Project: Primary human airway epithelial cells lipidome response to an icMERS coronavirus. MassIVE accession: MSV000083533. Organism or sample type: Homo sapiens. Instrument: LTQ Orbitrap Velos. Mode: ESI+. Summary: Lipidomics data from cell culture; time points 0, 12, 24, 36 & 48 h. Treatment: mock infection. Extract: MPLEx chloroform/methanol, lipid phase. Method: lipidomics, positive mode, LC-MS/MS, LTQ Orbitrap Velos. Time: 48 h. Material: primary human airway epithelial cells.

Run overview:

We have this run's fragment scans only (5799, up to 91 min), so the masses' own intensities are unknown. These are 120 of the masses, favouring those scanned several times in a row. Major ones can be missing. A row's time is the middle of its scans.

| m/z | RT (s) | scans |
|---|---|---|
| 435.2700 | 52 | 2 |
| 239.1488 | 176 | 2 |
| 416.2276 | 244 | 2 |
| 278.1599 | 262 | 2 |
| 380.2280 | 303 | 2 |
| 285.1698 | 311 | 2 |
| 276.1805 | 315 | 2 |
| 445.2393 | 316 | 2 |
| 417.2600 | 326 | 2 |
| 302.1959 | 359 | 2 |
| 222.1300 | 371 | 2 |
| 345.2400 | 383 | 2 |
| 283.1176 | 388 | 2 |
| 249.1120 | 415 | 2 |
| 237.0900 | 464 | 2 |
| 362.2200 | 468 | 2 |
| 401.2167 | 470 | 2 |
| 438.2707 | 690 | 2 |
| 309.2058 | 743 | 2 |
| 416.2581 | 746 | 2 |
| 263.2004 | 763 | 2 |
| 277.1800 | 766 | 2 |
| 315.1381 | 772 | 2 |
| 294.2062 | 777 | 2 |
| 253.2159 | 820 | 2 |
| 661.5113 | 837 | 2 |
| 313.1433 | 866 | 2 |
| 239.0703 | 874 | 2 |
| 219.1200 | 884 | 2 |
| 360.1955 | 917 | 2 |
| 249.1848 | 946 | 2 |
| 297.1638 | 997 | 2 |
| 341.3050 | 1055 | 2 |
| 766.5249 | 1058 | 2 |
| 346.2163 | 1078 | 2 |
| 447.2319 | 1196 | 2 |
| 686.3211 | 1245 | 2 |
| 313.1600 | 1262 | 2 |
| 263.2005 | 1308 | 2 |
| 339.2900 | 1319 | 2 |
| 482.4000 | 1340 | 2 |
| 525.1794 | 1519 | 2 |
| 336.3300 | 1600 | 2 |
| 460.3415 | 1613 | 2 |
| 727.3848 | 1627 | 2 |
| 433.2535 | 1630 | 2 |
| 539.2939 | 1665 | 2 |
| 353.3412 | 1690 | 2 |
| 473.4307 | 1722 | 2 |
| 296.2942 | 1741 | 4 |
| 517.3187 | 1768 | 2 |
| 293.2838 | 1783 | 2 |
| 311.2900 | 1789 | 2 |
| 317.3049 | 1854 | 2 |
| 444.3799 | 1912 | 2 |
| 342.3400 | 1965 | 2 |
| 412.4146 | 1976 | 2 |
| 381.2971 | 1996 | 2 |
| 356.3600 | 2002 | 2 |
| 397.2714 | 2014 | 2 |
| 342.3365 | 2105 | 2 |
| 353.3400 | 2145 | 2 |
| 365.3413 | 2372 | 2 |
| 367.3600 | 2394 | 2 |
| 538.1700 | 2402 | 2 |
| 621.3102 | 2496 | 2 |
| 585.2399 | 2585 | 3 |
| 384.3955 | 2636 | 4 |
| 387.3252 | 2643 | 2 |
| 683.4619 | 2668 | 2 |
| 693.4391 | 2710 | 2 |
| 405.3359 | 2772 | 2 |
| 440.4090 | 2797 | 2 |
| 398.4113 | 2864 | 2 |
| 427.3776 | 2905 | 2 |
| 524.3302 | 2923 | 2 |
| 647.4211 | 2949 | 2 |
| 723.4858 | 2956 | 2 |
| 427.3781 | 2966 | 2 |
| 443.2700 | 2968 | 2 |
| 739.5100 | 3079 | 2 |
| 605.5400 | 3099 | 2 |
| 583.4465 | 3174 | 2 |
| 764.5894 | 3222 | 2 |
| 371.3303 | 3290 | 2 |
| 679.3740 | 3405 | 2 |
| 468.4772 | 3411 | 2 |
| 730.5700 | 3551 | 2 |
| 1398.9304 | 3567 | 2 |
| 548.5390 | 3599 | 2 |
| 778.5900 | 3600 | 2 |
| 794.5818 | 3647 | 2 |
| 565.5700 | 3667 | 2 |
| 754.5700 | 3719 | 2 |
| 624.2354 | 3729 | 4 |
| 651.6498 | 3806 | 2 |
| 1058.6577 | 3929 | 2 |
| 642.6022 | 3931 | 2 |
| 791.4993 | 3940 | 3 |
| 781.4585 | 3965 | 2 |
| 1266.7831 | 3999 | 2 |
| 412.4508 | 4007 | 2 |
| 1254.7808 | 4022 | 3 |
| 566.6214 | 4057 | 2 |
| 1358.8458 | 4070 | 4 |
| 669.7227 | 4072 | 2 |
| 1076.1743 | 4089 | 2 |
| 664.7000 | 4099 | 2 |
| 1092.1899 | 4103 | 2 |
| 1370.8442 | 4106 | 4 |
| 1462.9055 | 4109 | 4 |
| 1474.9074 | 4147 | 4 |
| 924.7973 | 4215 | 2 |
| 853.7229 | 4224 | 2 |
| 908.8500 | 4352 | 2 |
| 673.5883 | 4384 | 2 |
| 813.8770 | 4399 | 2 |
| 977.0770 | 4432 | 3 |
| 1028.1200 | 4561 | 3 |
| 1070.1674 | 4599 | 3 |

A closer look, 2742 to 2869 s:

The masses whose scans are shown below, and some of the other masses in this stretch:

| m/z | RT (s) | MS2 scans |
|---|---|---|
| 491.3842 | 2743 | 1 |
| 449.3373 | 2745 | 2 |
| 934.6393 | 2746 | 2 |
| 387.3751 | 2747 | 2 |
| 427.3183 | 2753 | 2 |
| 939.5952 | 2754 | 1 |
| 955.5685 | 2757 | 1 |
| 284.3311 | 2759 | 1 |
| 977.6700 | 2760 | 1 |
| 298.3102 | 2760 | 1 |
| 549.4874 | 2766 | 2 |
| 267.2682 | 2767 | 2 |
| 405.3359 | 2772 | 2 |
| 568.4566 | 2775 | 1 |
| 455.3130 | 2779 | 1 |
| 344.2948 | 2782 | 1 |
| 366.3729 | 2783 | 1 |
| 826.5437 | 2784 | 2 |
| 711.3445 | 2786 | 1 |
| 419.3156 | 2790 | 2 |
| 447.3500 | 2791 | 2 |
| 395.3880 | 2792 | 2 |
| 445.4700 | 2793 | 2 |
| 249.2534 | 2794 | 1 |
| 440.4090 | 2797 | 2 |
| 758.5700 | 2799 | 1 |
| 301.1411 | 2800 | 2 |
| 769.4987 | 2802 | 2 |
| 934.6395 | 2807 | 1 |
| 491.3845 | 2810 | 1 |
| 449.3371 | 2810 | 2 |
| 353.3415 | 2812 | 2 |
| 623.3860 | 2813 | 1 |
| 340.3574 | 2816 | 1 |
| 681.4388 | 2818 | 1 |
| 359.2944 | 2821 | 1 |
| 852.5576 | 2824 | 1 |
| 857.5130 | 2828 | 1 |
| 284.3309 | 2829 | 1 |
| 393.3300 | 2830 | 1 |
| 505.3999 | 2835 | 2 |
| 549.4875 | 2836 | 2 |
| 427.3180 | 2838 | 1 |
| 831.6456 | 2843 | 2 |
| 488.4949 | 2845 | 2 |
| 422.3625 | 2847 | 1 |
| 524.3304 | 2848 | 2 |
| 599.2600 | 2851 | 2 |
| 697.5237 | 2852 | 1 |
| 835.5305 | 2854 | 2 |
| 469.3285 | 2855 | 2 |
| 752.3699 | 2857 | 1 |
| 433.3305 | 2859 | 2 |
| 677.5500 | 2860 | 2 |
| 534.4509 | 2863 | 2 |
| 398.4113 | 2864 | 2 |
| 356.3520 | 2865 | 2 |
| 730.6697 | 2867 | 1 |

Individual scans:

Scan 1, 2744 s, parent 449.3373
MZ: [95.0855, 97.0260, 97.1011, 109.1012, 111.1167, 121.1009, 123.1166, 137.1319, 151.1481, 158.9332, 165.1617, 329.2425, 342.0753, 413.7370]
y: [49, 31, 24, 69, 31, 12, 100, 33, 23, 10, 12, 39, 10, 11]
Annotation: By mass alone: 151.1481 C11H19+, 137.1319 C10H17+, 123.1166 C9H15+, 121.1009 C9H13+, 111.1167 C8H15+, 109.1012 C8H13+, 97.1011 C7H13+, 95.0855 C7H11+.

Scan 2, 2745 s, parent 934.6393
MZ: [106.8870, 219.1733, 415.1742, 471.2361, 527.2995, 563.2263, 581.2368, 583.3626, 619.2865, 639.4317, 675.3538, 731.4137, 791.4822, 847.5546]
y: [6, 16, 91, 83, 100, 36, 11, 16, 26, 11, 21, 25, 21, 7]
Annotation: [M+NH4]+ of C56H84O10; best candidate, uncertain: CC(C)(C)c1cc(CCC(=O)OCC(CO)(COC(=O)CCc2cc(C(C)(C)C)c(O)c(C(C)(C)C)c2)COC(=O)CCc2cc(C(C)(C)C)c(O)c(C(C)(C)C)c2)cc(C(C)(C)C)c1O. Confidence 0.69.
Peaks:
- m/z 219.1733 C15H23O+
- m/z 415.1742 C23H27O7+
- m/z 471.2361 C27H35O7+
- m/z 527.2995 C31H43O7+
- m/z 581.2368 C32H37O10+
- m/z 583.3626 C35H51O7+
- m/z 639.4317 C35H61NO9+•
Ranked candidates for C56H84O10 [M+NH4]+:
- CC(C)(C)c1cc(CCC(=O)OCC(CO)(COC(=O)CCc2cc(C(C)(C)C)c(O)c(C(C)(C)C)c2)COC(=O)CCc2cc(C(C)(C)C)c(O)c(C(C)(C)C)c2)cc(C(C)(C)C)c1O: 0.69
- none of these: 0.31

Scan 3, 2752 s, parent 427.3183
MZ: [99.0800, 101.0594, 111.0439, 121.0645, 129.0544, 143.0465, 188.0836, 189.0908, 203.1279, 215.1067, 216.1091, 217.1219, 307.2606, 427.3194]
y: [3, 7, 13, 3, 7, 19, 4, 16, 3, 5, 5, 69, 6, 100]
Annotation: Ion formula probably C26H44NaO3+. Confidence 0.57.
Peaks:
- m/z 99.0800 C6H11O+
- m/z 101.0594 C5H9O2+
- m/z 111.0439 C6H7O2+
- m/z 121.0645 C8H9O+
- m/z 129.0544 C6H9O3+
- m/z 143.0465 C8H8NaO+
- m/z 189.0908 C12H13O2+
- m/z 217.1219 C14H17O2+
- m/z 307.2606 C18H36NaO2+
- m/z 427.3194 C26H44NaO3+ precursor
Ranked candidates for C26H44O3 [M+Na]+:
- 1-(4-hydroxyphenyl)ethyl octadecanoate, CCCCCCCCCCCCCCCCCC(=O)OC(C)c1ccc(O)cc1: 0.24
- none of these: 0.76

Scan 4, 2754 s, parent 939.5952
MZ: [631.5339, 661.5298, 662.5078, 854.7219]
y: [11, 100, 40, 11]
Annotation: [M+Na]+ of C56H84O10; best candidate, uncertain: CC(C)(C)c1cc(CCC(=O)OCC(CO)(COC(=O)CCc2cc(C(C)(C)C)c(O)c(C(C)(C)C)c2)COC(=O)CCc2cc(C(C)(C)C)c(O)c(C(C)(C)C)c2)cc(C(C)(C)C)c1O. Another ion of the same compound would help confirm this. Confidence 0.64.

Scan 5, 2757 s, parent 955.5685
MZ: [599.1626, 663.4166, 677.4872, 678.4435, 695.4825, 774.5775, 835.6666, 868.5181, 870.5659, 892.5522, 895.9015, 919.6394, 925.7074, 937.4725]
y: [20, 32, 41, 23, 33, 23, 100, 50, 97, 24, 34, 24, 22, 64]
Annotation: Elutes with scan 4, and together they fit one molecule, C56H84O10, as [M+Na]+ there and [M+K]+ here. The ion is then C56H84KO10+.

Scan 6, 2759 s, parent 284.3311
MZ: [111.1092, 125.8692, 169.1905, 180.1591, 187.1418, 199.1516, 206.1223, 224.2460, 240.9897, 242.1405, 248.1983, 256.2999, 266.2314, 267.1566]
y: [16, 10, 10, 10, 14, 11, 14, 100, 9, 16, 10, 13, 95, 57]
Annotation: Ion formula probably C19H42N+. Some main peaks are unassigned, so the spectrum may be mixed.

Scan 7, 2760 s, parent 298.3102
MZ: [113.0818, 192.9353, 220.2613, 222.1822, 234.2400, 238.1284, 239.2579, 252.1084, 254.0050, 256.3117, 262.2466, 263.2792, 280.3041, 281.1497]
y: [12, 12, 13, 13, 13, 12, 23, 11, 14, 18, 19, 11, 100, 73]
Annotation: Ion formula probably C19H40NO+. Some main peaks are unassigned, so the spectrum may be mixed.

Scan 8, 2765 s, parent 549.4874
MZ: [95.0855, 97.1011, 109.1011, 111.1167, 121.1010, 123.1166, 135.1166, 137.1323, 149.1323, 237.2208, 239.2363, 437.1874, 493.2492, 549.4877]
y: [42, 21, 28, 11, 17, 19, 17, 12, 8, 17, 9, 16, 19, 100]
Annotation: Likely formula C35H66O5 ([M+H-H2O]+, ion C35H65O4+). Confidence 0.90. Class: Glycerolipids.
Peaks:
- m/z 95.0855 C7H11+
- m/z 97.1011 C7H13+
- m/z 109.1011 C8H13+
- m/z 111.1167 C8H15+
- m/z 121.1010 C9H13+
- m/z 123.1166 C9H15+
- m/z 135.1166 C10H15+
- m/z 137.1323 C10H17+
- m/z 149.1323 C11H17+
- m/z 237.2208 C16H29O+
- m/z 239.2363 C16H31O+
- m/z 549.4877 C35H65O4+ precursor

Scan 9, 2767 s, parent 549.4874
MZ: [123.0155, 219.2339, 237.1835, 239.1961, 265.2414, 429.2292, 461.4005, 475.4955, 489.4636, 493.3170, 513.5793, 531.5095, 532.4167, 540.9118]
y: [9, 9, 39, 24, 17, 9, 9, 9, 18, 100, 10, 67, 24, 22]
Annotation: The ion is C35H65O4+. This scan alone may not settle the call. Some main peaks are unassigned, so the spectrum may be mixed.

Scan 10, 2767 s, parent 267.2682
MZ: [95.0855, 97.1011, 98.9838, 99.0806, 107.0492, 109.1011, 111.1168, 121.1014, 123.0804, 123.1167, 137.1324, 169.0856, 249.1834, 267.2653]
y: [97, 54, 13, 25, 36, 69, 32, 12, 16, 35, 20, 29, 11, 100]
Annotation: Tentative formulas, best first: C18H35O+ 0.77. Assuming C18H35O+: fragments: 137.1324 C10H17+, 123.1167 C9H15+, 121.1014 C9H13+, 111.1168 C8H15+, 109.1011 C8H13+, 99.0806 C6H11O+, 97.1011 C7H13+, 95.0855 C7H11+.

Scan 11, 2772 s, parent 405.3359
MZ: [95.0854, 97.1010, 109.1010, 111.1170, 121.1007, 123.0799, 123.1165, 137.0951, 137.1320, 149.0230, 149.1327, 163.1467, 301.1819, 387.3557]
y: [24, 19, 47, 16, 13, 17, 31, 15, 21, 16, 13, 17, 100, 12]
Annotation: Ion formula probably C26H45O3+. Confidence 0.83.
Peaks:
- m/z 95.0854 C7H11+
- m/z 97.1010 C7H13+
- m/z 109.1010 C8H13+
- m/z 111.1170 C8H15+
- m/z 121.1007 C9H13+
- m/z 123.0799 C8H11O+
- m/z 123.1165 C9H15+
- m/z 137.0951 C9H13O+
- m/z 137.1320 C10H17+
- m/z 149.1327 C11H17+
Ranked candidates for C26H44O3 [M+H]+:
- CC(C)CCCC(C)C1CCC2C3CCC(=O)C(C)(CCC(=O)O)C3CCC12C: 0.07
- CC(CCCO)C1CCC2C3CCC4CC5(CCC4(C)C3CCC12C)OCCO5: 0.04
- none of these: 0.89

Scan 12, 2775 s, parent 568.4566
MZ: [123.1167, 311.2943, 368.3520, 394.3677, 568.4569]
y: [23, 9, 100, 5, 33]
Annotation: Ion formula probably C33H62NO6+. Confidence 0.85.
Peaks:
- m/z 123.1167 C9H15+
- m/z 311.2943 C20H39O2+
- m/z 368.3520 C23H46NO2+
- m/z 394.3677 C25H48NO2+
- m/z 568.4569 C33H62NO6+ precursor

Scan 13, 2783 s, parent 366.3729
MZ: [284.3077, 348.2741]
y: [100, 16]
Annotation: Ion formula probably C24H48NO+. Confidence 0.70.

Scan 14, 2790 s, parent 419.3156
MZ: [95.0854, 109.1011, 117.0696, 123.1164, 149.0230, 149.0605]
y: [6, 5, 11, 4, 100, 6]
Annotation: Likely formula C26H42O4 ([M+H]+, ion C26H43O4+). Confidence 0.75.
Peaks:
- m/z 95.0854 C7H11+
- m/z 109.1011 C8H13+
- m/z 117.0696 C9H9+
- m/z 123.1164 C9H15+
- m/z 149.0230 C8H5O3+
- m/z 149.0605 C9H9O2+
Ranked candidates for C26H42O4 [M+H]+:
- Diisononyl phthalate, CC(C)CCCCCCOC(=O)c1ccccc1C(=O)OCCCCCCC(C)C: 0.08
- Octyl decyl phthalate, CCCCCCCCCCOC(=O)c1ccccc1C(=O)OCCCCCCCC: 0.05
- Di(2-nonyl) phthalate, CCCCCCCC(C)OC(=O)c1ccccc1C(=O)OC(C)CCCCCCC: 0.03
- Dinonyl phthalate, CCCCCCCCCOC(=O)c1ccccc1C(=O)OCCCCCCCCC: 0.03
- none of these: 0.81

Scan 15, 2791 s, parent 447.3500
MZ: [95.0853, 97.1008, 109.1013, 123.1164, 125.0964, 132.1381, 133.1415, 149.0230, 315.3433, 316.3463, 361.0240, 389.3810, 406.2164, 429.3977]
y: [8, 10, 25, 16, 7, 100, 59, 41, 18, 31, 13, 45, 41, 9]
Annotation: By mass alone: 132.1381 C7H18NO+, 125.0964 C8H13O+, 123.1164 C9H15+, 109.1013 C8H13+, 97.1008 C7H13+, 95.0853 C7H11+.

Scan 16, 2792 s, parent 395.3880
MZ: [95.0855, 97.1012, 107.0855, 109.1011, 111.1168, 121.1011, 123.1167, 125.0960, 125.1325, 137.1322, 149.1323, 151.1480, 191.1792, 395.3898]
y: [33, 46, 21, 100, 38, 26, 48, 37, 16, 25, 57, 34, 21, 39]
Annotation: Likely formula C26H50O2 ([M+H]+, ion C26H51O2+). Confidence 0.77.
Peaks:
- m/z 95.0855 C7H11+
- m/z 97.1012 C7H13+
- m/z 107.0855 C8H11+
- m/z 109.1011 C8H13+
- m/z 111.1168 C8H15+
- m/z 121.1011 C9H13+
- m/z 123.1167 C9H15+
- m/z 125.0960 C8H13O+
- m/z 125.1325 C9H17+
- m/z 137.1322 C10H17+
- m/z 149.1323 C11H17+
- m/z 151.1480 C11H19+
- m/z 191.1792 C14H23+
- m/z 395.3898 C26H51O2+ precursor

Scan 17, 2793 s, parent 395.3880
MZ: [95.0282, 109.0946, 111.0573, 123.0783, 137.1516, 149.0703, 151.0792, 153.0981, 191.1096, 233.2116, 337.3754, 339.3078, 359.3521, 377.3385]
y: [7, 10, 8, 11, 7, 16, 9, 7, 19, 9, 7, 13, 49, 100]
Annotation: The ion is C26H51O2+. This scan alone may not settle the call. Some main peaks are unassigned, so the spectrum may be mixed.

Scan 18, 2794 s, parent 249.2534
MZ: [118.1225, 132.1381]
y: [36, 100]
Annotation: By mass alone: 132.1381 C7H18NO+, 118.1225 C6H16NO+.

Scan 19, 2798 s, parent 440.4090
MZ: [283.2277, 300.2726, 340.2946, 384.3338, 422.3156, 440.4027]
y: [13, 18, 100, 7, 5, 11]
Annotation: The ion is C27H54NO3+. This scan alone may not settle the call.

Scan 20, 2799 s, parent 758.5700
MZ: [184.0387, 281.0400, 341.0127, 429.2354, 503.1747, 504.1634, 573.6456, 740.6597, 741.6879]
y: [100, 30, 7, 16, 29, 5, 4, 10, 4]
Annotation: Ion formula probably C42H81NO8P+. Confidence 0.86. Class: Glycerophospholipids.
Peaks:
- m/z 184.0387 C11H6NO2+

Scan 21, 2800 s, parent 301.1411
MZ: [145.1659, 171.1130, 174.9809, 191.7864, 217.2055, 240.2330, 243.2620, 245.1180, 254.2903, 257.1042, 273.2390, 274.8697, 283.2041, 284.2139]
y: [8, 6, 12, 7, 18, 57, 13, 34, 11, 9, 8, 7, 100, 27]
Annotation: Ion formula probably C16H22NaO4+. Some main peaks are unassigned, so the spectrum may be mixed.

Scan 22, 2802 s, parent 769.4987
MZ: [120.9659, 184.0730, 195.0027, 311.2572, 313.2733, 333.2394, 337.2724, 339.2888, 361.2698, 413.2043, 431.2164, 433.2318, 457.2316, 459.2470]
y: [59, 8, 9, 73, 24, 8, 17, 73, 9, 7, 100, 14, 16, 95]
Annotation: Ion formula probably C40H75NaO10P+. Confidence 0.69. Class: Glycerophospholipids.
Peaks:
- m/z 195.0027 C3H9NaO6P+
- m/z 311.2572 C19H35O3+
- m/z 313.2733 C19H37O3+
- m/z 333.2394 C19H34NaO3+
- m/z 339.2888 C21H39O3+
- m/z 361.2698 C21H38NaO3+
- m/z 431.2164 C19H37NaO7P+
- m/z 433.2318 C19H39NaO7P+
- m/z 457.2316 C21H39NaO7P+
- m/z 459.2470 C21H41NaO7P+

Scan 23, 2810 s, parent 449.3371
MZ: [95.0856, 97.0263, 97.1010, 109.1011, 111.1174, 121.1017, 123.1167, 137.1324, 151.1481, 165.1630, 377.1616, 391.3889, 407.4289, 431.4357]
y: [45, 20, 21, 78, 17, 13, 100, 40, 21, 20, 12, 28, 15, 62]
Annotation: By mass alone: 165.1630 C12H21+, 151.1481 C11H19+, 137.1324 C10H17+, 123.1167 C9H15+, 121.1017 C9H13+, 111.1174 C8H15+, 109.1011 C8H13+, 97.1010 C7H13+, 95.0856 C7H11+.

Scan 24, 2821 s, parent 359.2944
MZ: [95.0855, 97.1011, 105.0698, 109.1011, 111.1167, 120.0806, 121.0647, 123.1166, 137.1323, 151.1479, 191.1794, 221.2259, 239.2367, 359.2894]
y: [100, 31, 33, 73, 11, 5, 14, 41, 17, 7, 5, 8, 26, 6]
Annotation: The ion is C24H39O2+. Confidence 0.99.
Peaks:
- m/z 95.0855 C7H11+
- m/z 97.1011 C7H13+
- m/z 105.0698 C8H9+
- m/z 109.1011 C8H13+
- m/z 111.1167 C8H15+
- m/z 121.0647 C8H9O+
- m/z 123.1166 C9H15+
- m/z 137.1323 C10H17+
- m/z 151.1479 C11H19+
- m/z 191.1794 C14H23+
- m/z 221.2259 C16H29+
- m/z 239.2367 C16H31O+
Ranked candidates:
- 1-Phenyloctadecane-1,3-dione, CCCCCCCCCCCCCCCC(=O)CC(=O)c1ccccc1 as [M+H]+: 0.07
- [(2R)-2-hydroxy-2-phenylethyl] hexadecanoate, CCCCCCCCCCCCCCCC(=O)OCC(O)c1ccccc1 as [M+H-H2O]+: 0.04
- (4-ethenylphenyl) hexadecanoate, C=Cc1ccc(OC(=O)CCCCCCCCCCCCCCC)cc1 as [M+H]+: 0.03
- [(Z)-2-phenylethenyl] hexadecanoate, CCCCCCCCCCCCCCCC(=O)OC=Cc1ccccc1 as [M+H]+ (in silico): 0.03
- none of these: 0.83

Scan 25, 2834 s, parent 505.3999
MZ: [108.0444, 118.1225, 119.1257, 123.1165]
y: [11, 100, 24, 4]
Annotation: By mass alone: 118.1225 C6H16NO+, 108.0444 C6H6NO+. Tentative formulas, best first: C30H53N2O4+ 0.46.

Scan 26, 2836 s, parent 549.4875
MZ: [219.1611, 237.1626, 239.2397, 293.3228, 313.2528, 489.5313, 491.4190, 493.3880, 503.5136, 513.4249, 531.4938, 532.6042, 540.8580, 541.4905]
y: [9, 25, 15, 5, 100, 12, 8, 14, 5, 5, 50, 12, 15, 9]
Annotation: The ion is C35H65O4+. This scan alone may not settle the call. Some main peaks are unassigned, so the spectrum may be mixed.

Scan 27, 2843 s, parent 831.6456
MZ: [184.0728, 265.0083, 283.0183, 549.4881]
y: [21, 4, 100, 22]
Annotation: Ion formula probably C47H92O9P+. Some main peaks are unassigned, so the spectrum may be mixed.

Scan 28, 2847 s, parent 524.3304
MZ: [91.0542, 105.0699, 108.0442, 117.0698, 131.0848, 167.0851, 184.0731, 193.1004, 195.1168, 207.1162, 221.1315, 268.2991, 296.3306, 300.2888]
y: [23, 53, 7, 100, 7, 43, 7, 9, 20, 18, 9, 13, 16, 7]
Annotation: Ion formula probably C39H42N+. Confidence 0.51.
Peaks:
- m/z 91.0542 C7H7+
- m/z 105.0699 C8H9+
- m/z 117.0698 C9H9+
- m/z 131.0848 C10H11+
- m/z 167.0851 C13H11+
- m/z 193.1004 C15H13+
- m/z 195.1168 C15H15+
- m/z 207.1162 C16H15+
- m/z 221.1315 C17H17+

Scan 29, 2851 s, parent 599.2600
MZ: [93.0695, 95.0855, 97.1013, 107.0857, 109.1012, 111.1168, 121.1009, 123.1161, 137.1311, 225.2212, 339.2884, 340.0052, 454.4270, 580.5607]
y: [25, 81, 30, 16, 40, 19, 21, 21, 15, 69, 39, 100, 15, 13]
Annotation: By mass alone: 123.1161 C9H15+, 121.1009 C9H13+, 111.1168 C8H15+, 109.1012 C8H13+, 107.0857 C8H11+, 97.1013 C7H13+, 95.0855 C7H11+, 93.0695 C7H9+.

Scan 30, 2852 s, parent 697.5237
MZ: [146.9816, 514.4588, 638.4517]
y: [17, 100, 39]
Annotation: [M+Na]+ of SM 32:1;O2, C37H75N2O6P. Confidence 0.97.
Peaks:
- m/z 146.9816 C2H5NaO4P+
- m/z 638.4517 C34H66NNaO6P+

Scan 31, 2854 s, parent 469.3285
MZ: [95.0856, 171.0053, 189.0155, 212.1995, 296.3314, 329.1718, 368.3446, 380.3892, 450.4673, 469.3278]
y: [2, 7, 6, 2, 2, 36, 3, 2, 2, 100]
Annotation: Likely formula C28H46O4 ([M+Na]+, ion C28H46NaO4+). Confidence 0.73. Class: Benzene and substituted derivatives.
Peaks:
- m/z 95.0856 C7H11+
- m/z 189.0155 C8H6NaO4+
- m/z 329.1718 C18H26NaO4+
- m/z 469.3278 C28H46NaO4+ precursor
Ranked candidates for C28H46O4 [M+Na]+:
- Didecyl phthalate, CCCCCCCCCCOC(=O)c1ccccc1C(=O)OCCCCCCCCCC: 0.07
- bis(2-propylheptyl) benzene-1,2-dicarboxylate, CCCCCC(CCC)COC(=O)c1ccccc1C(=O)OCC(CCC)CCCCC: 0.05
- CCCC(C)CCCCCOC(=O)c1ccccc1C(=O)OCCCCCCCC(C)C: 0.04
- none of these: 0.84

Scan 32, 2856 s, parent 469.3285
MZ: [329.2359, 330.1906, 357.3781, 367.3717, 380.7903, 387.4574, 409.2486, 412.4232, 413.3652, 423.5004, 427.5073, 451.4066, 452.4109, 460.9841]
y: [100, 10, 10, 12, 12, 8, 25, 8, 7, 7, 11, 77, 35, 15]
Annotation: Ion formula probably C28H46NaO4+. This scan alone may not settle the call.

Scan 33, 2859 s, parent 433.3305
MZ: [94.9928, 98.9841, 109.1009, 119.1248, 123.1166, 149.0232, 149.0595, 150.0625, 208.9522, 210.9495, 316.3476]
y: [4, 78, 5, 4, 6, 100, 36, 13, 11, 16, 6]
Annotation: Ion formula probably C27H45O4+. Confidence 0.58.
Peaks:
- m/z 109.1009 C8H13+
- m/z 123.1166 C9H15+
- m/z 149.0232 C8H5O3+
- m/z 149.0595 C9H9O2+
Ranked candidates for C27H44O4 [M+H]+:
- 2-O-decyl 1-O-nonyl benzene-1,2-dicarboxylate, CCCCCCCCCCOC(=O)c1ccccc1C(=O)OCCCCCCCCC: 0.16
- none of these: 0.84

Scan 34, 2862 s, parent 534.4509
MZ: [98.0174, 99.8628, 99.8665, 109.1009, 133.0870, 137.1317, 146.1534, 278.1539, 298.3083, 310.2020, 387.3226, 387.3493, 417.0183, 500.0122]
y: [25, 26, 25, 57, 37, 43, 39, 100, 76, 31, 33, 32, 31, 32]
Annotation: Ion formula probably C33H60NO4+.

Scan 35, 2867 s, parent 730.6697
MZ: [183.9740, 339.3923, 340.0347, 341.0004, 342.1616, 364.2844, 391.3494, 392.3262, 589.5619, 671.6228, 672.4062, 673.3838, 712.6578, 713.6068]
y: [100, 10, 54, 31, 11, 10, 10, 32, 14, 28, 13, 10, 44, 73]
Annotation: Ion formula probably C47H88NO4+. Some main peaks are unassigned, so the spectrum may be mixed.

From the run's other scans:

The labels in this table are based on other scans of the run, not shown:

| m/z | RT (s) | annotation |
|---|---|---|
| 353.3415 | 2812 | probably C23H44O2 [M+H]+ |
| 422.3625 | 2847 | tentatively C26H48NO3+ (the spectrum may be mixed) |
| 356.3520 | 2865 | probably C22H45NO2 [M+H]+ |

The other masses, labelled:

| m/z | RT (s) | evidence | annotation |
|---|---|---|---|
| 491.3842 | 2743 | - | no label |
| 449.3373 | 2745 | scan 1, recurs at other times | no label (perhaps background, or a peak's tail) |
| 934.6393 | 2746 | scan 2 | tentatively CC(C)(C)c1cc(CCC(=O)OCC(CO)(COC(=O)CCc2cc(C(C)(C)C)c(O)c(C(C)(C)C)c2)COC(=O)CCc2cc(C(C)(C)C)c(O)c(C(C)(C)C)c2)cc(C(C)(C)C)c1O, C56H84O10 [M+NH4]+, usually a lab contaminant |
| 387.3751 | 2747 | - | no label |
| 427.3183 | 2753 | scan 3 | tentatively C26H44NaO3+ |
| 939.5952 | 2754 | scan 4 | tentatively CC(C)(C)c1cc(CCC(=O)OCC(CO)(COC(=O)CCc2cc(C(C)(C)C)c(O)c(C(C)(C)C)c2)COC(=O)CCc2cc(C(C)(C)C)c(O)c(C(C)(C)C)c2)cc(C(C)(C)C)c1O, C56H84O10 [M+Na]+, usually a lab contaminant |
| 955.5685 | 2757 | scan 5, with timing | probably [M+K]+ of the molecule that gives 939.5952 (C56H84O10), usually a lab contaminant |
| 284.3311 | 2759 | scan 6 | tentatively C19H42N+ (the spectrum may be mixed) |
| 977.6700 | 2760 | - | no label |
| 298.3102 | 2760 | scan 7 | tentatively C19H40NO+ (the spectrum may be mixed) |
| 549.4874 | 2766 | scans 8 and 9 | probably C35H66O5 [M+H-H2O]+ |
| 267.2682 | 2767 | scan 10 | no label |
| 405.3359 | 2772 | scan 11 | tentatively C26H45O3+ |
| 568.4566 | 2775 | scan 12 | tentatively C33H62NO6+ |
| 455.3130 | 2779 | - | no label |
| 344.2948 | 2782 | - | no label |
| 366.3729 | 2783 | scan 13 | tentatively C24H48NO+ |
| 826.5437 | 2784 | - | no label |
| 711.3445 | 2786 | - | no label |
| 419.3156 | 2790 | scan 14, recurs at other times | probably C26H42O4 [M+H]+ (perhaps background, or a peak's tail) |
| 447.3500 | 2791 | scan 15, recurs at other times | no label (perhaps background, or a peak's tail) |
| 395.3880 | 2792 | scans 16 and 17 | probably C26H50O2 [M+H]+ |
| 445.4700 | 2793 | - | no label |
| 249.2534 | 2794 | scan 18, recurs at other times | no label (perhaps background, or a peak's tail) |
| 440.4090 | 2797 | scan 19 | probably C27H54NO3+ |
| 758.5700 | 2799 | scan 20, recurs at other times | tentatively C42H81NO8P+ (perhaps background, or a peak's tail) |
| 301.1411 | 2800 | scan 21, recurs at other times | tentatively C16H22NaO4+ (the spectrum may be mixed) (perhaps background, or a peak's tail) |
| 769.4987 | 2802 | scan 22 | tentatively C40H75NaO10P+ |
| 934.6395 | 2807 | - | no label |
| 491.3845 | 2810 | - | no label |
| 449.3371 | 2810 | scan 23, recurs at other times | no label (perhaps background, or a peak's tail) |
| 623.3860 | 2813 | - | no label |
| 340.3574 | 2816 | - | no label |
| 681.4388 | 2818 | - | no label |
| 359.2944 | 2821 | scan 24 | C24H39O2+ |
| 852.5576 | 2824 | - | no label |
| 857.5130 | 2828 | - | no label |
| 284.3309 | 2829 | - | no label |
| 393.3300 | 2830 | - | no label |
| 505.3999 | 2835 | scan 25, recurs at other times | no label (perhaps background, or a peak's tail) |
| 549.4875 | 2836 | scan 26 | probably C35H65O4+ (the spectrum may be mixed) |
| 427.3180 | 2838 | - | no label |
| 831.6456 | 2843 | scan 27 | tentatively C47H92O9P+ (the spectrum may be mixed) |
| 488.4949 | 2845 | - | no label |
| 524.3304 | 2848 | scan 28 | tentatively C39H42N+ |
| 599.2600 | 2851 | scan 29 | no label |
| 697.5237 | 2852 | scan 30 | SM 32:1;O2, C37H75N2O6P [M+Na]+ |
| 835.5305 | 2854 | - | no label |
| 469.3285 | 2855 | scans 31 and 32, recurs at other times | probably C28H46O4 [M+Na]+ (perhaps background, or a peak's tail) |
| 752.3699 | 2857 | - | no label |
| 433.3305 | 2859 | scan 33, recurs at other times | tentatively C27H45O4+ (perhaps background, or a peak's tail) |
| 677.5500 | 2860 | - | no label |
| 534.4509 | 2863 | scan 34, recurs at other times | tentatively C33H60NO4+ (perhaps background, or a peak's tail) |
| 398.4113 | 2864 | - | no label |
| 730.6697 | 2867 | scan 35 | tentatively C47H88NO4+ (the spectrum may be mixed) |

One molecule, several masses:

- At 2754 s, 2 masses probably come from one molecule, tentatively CC(C)(C)c1cc(CCC(=O)OCC(CO)(COC(=O)CCc2cc(C(C)(C)C)c(O)c(C(C)(C)C)c2)COC(=O)CCc2cc(C(C)(C)C)c(O)c(C(C)(C)C)c2)cc(C(C)(C)C)c1O (C56H84O10), usually a lab contaminant: 939.5952 [M+Na]+ and 955.5685 [M+K]+.